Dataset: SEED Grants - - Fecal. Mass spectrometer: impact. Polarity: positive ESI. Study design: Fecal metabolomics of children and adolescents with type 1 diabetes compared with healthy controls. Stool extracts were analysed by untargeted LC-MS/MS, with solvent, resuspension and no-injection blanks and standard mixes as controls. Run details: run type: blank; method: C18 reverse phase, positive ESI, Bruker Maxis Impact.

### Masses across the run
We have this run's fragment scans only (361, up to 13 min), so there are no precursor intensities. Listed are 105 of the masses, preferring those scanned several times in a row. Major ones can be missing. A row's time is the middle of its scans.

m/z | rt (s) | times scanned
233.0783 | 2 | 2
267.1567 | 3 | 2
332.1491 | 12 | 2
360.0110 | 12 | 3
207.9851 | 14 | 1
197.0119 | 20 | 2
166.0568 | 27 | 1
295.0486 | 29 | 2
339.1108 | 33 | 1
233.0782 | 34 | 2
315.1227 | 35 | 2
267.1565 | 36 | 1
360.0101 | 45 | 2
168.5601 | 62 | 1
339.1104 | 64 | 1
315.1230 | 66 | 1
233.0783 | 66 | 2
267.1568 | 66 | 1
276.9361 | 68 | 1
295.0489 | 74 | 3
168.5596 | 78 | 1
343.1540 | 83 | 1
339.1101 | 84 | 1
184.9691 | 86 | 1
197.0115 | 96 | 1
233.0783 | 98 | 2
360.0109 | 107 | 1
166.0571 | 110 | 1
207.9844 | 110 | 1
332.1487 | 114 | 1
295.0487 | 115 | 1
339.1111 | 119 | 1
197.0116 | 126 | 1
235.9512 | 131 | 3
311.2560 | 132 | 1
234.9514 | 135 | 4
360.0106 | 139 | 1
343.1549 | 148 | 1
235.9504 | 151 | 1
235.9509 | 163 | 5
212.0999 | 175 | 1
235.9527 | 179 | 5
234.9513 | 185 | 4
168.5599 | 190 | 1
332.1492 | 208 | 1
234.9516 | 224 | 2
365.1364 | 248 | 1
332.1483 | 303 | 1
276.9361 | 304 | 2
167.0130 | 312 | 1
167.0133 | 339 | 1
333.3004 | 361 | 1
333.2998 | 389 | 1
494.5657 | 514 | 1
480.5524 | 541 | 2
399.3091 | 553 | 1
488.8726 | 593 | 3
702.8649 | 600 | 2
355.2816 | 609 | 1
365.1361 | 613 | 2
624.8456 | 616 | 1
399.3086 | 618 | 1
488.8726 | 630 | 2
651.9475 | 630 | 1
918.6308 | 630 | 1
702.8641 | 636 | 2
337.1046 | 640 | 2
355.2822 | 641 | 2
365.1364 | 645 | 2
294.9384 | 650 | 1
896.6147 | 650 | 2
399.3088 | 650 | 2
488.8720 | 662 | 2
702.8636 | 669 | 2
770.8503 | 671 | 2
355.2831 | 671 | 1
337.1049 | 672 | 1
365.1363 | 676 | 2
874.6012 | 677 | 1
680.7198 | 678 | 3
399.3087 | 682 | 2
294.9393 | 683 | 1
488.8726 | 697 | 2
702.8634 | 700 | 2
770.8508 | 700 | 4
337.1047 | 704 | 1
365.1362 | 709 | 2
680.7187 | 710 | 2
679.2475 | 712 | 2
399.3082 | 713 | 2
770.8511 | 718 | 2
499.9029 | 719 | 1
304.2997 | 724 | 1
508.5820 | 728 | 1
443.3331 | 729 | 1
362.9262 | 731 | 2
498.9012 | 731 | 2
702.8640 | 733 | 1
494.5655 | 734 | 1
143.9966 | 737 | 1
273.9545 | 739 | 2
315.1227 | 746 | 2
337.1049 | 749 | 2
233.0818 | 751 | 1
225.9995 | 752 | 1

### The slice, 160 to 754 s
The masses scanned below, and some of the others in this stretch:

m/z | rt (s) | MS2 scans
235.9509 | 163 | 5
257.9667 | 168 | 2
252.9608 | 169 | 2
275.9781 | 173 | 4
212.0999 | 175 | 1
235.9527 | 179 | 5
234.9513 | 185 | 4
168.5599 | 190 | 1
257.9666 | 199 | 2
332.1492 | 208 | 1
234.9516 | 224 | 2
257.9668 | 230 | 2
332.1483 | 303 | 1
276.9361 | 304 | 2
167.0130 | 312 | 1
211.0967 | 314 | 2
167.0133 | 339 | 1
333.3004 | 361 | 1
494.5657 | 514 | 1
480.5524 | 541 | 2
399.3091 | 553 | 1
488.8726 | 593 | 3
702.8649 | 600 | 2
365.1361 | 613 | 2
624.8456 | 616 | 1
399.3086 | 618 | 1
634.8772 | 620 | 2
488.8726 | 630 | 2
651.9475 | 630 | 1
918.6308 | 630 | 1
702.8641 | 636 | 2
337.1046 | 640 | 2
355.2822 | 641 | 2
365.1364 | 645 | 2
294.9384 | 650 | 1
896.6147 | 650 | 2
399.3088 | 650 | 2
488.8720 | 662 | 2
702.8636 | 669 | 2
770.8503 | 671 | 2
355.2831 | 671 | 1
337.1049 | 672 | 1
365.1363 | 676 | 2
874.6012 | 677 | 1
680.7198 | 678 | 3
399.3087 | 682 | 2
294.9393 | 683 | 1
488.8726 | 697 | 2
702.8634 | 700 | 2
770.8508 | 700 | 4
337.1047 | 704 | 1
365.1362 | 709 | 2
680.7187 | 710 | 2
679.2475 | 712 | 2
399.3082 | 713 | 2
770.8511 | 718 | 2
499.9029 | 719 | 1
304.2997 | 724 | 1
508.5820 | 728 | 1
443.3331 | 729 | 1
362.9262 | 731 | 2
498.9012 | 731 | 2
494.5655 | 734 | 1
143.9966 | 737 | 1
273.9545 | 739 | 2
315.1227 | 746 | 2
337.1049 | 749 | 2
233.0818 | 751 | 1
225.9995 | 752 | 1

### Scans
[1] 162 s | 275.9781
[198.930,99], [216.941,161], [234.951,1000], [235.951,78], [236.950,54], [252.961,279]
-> Likely inorganic or metal-containing ion. (p = 0.80)

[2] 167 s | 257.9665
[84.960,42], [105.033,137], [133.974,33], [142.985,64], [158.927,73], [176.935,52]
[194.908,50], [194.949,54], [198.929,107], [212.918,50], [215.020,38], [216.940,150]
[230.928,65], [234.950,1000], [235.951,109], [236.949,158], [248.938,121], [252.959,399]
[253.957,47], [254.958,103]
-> Likely inorganic or metal-containing ion. (p = 0.80)

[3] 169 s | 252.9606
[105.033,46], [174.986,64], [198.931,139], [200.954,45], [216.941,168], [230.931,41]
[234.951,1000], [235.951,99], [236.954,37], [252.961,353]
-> Likely inorganic or metal-containing ion. (p = 0.80)

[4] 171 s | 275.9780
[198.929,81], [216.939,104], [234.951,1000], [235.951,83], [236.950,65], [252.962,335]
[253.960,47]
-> Likely inorganic or metal-containing ion. (p = 0.80)

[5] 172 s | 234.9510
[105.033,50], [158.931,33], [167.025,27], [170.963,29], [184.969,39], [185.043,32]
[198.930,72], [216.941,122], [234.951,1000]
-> Likely inorganic or metal-containing ion. (p = 0.80)

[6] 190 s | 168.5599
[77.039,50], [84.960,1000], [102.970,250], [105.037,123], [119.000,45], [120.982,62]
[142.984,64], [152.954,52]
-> Likely inorganic or metal-containing ion. (p = 0.80)

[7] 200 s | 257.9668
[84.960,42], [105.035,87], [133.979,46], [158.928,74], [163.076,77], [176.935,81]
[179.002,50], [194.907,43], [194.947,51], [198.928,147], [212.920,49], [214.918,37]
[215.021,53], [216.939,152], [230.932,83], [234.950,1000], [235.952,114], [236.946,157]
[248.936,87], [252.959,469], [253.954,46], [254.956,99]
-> Likely inorganic or metal-containing ion. (p = 0.80)

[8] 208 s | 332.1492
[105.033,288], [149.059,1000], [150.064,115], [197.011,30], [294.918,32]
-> Fragments: 149.059 C9H9O2+, 105.033 C7H5O+. [M+NH4]+ of C18H18O5; probably Diethylene glycol dibenzoate, O=C(OCCOCCOC(=O)c1ccccc1)c1ccccc1 or a near isomer. (p = 0.88).
Possible structures for C18H18O5 [M+NH4]+ (probability):
  Diethylene glycol dibenzoate, O=C(OCCOCCOC(=O)c1ccccc1)c1ccccc1 0.48
  none of these 0.52

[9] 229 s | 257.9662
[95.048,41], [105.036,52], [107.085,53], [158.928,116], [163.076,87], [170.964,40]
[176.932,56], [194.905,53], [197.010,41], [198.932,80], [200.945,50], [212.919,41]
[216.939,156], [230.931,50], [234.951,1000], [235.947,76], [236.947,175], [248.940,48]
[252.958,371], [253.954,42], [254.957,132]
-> Likely inorganic or metal-containing ion. (p = 0.80)

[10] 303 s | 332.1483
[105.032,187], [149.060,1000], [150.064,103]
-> Peaks explained: 149.060 C9H9O2+, 105.032 C7H5O+. [M+NH4]+ of C18H18O5; probably Diethylene glycol dibenzoate, O=C(OCCOCCOC(=O)c1ccccc1)c1ccccc1 or a near isomer. (p = 0.89).
Possible structures for C18H18O5 [M+NH4]+ (probability):
  Diethylene glycol dibenzoate, O=C(OCCOCCOC(=O)c1ccccc1)c1ccccc1 0.49
  none of these 0.51

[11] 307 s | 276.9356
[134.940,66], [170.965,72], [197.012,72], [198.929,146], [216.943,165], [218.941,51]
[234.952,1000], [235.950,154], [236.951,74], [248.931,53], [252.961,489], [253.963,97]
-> Likely inorganic or metal-containing ion. (p = 0.80)

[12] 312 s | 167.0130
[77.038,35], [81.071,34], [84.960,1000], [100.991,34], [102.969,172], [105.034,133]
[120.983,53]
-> Likely inorganic or metal-containing ion. (p = 0.80)

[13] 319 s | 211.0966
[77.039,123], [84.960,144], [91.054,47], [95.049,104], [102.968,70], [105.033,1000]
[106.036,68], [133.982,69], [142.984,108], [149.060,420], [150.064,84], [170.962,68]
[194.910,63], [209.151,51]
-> Tentatively 2-(2-Hydroxyethoxy)ethyl benzoate, O=C(OCCOCCO)c1ccccc1 or a related isomer (C11H14O4, [M+H]+). (p = 0.52). Likely class: Benzene and substituted derivatives.
Possible structures for C11H14O4 [M+H]+ (probability):
  2-(2-Hydroxyethoxy)ethyl benzoate, O=C(OCCOCCO)c1ccccc1 0.43
  none of these 0.57

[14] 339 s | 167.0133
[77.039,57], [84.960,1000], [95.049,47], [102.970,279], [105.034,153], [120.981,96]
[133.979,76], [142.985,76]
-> Likely inorganic or metal-containing ion. (p = 0.80)

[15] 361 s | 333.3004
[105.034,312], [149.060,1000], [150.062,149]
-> Ranked ion formulas (unconfirmed): C19H41O4+ 0.38.

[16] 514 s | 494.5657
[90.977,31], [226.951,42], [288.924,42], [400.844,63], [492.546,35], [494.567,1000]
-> Ion formula probably C34H72N+.

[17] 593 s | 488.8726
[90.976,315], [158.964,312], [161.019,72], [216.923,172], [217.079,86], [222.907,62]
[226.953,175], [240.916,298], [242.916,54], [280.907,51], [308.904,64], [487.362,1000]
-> Likely inorganic or metal-containing ion. (p = 0.80)

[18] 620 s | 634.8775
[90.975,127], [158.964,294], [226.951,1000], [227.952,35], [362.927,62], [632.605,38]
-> Likely salt cluster ion. (p = 0.80)

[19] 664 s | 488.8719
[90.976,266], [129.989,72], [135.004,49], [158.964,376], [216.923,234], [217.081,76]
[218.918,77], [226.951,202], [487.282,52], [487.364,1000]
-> Likely inorganic or metal-containing ion. (p = 0.80)

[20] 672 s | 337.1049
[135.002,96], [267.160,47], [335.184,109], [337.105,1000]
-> Ion formula probably C18H18NaO5+.

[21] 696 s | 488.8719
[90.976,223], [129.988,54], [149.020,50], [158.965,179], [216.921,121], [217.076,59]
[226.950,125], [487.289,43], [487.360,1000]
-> Likely inorganic or metal-containing ion. (p = 0.80)

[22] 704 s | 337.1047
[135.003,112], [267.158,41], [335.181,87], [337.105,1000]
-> Ion formula probably C18H18NaO5+.

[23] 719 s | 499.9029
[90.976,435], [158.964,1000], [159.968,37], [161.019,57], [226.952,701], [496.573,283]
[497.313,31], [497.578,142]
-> Likely inorganic or metal-containing ion. (p = 0.80)

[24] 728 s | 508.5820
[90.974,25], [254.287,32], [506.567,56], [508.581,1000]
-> The ion is C35H74N+.

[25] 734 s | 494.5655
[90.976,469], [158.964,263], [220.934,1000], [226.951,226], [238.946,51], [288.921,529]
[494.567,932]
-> Likely inorganic or metal-containing ion. (p = 0.80)

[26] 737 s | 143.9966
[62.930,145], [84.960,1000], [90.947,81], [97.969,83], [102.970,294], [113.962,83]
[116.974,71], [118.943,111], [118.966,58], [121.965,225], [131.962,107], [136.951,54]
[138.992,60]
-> Likely inorganic or metal-containing ion. (p = 0.80)

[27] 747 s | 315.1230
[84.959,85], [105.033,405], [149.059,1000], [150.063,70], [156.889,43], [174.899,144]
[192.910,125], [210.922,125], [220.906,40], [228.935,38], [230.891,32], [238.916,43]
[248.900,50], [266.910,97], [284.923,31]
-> [M+H]+ of C18H18O5; best candidate, uncertain: Diethylene glycol dibenzoate, O=C(OCCOCCOC(=O)c1ccccc1)c1ccccc1. (p = 0.60). Likely class: Benzene and substituted derivatives.
Possible structures for C18H18O5 [M+H]+ (probability):
  Diethylene glycol dibenzoate, O=C(OCCOCCOC(=O)c1ccccc1)c1ccccc1 0.60
  none of these 0.40

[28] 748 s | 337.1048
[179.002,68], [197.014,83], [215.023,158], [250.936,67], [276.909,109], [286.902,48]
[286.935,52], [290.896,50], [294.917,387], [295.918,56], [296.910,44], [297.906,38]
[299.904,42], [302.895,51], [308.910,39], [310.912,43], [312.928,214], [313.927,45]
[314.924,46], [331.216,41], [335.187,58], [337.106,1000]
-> Comes out with scan 27, and the two masses fit one molecule, C18H18O5, as [M+H]+ there and [M+Na]+ here. The ion is then C18H18NaO5+.

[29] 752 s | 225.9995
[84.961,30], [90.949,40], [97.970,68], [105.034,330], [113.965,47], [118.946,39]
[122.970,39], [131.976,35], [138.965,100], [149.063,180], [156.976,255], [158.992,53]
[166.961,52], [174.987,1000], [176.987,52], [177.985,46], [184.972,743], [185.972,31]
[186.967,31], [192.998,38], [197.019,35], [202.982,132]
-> Likely inorganic or metal-containing ion. (p = 0.80)

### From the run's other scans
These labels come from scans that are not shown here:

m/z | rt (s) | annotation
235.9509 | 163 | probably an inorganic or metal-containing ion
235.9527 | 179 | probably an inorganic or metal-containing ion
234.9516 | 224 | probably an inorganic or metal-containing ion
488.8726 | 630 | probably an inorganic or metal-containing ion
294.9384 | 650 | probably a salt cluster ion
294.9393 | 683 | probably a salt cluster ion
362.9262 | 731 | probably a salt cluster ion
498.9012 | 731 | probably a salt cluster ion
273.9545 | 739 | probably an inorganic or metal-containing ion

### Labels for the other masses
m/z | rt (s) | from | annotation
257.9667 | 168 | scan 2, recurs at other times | probably an inorganic or metal-containing ion (perhaps background, or a peak's tail)
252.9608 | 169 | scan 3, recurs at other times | probably an inorganic or metal-containing ion (perhaps background, or a peak's tail)
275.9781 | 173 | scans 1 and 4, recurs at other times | probably an inorganic or metal-containing ion (perhaps background, or a peak's tail)
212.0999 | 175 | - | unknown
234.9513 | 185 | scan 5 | probably an inorganic or metal-containing ion
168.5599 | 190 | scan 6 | probably an inorganic or metal-containing ion
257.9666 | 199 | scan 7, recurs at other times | probably an inorganic or metal-containing ion (perhaps background, or a peak's tail)
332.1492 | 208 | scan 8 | likely Diethylene glycol dibenzoate or an isomer, C18H18O5 [M+NH4]+, usually a lab contaminant
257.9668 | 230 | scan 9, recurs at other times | probably an inorganic or metal-containing ion (perhaps background, or a peak's tail)
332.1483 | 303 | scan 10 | likely Diethylene glycol dibenzoate or an isomer, C18H18O5 [M+NH4]+, usually a lab contaminant
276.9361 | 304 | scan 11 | probably an inorganic or metal-containing ion
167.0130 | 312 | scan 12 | probably an inorganic or metal-containing ion
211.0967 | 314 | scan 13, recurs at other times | tentatively 2-(2-Hydroxyethoxy)ethyl benzoate or an isomer, C11H14O4 [M+H]+, usually a lab contaminant (perhaps background, or a peak's tail)
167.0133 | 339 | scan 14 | probably an inorganic or metal-containing ion
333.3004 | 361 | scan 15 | unknown
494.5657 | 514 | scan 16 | tentatively C34H72N+
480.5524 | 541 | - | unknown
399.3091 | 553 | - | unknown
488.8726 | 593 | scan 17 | probably an inorganic or metal-containing ion
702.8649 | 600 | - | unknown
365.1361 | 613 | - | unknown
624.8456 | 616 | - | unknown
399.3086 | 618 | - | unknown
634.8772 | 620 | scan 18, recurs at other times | probably a salt cluster ion (perhaps background, or a peak's tail)
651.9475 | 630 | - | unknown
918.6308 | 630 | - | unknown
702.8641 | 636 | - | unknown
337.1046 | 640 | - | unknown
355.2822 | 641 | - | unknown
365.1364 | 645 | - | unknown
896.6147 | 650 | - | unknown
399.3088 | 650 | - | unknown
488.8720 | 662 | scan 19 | probably an inorganic or metal-containing ion
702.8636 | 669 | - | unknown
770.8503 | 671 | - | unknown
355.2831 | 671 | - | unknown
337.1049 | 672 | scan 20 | tentatively C18H18NaO5+
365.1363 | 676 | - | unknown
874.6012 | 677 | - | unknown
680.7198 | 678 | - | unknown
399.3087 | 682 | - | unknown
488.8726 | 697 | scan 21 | probably an inorganic or metal-containing ion
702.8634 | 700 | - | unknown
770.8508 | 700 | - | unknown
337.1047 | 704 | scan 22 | tentatively C18H18NaO5+
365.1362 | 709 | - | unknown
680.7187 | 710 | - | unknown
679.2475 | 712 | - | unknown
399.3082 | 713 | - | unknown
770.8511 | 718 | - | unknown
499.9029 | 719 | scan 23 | probably an inorganic or metal-containing ion
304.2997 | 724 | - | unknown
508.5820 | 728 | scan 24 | probably C35H74N+
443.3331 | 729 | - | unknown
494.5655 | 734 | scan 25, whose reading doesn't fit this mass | unknown
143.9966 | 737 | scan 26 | probably an inorganic or metal-containing ion
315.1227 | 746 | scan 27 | tentatively Diethylene glycol dibenzoate, C18H18O5 [M+H]+, usually a lab contaminant
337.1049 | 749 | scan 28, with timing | probably [M+Na]+ of the molecule that gives 315.1227 (tentatively Diethylene glycol dibenzoate), usually a lab contaminant
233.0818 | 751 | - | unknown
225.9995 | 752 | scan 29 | probably an inorganic or metal-containing ion

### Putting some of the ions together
- At 746 s, 2 masses probably come from one molecule, tentatively Diethylene glycol dibenzoate (C18H18O5), usually a lab contaminant: 315.1227 [M+H]+ and 337.1049 [M+Na]+.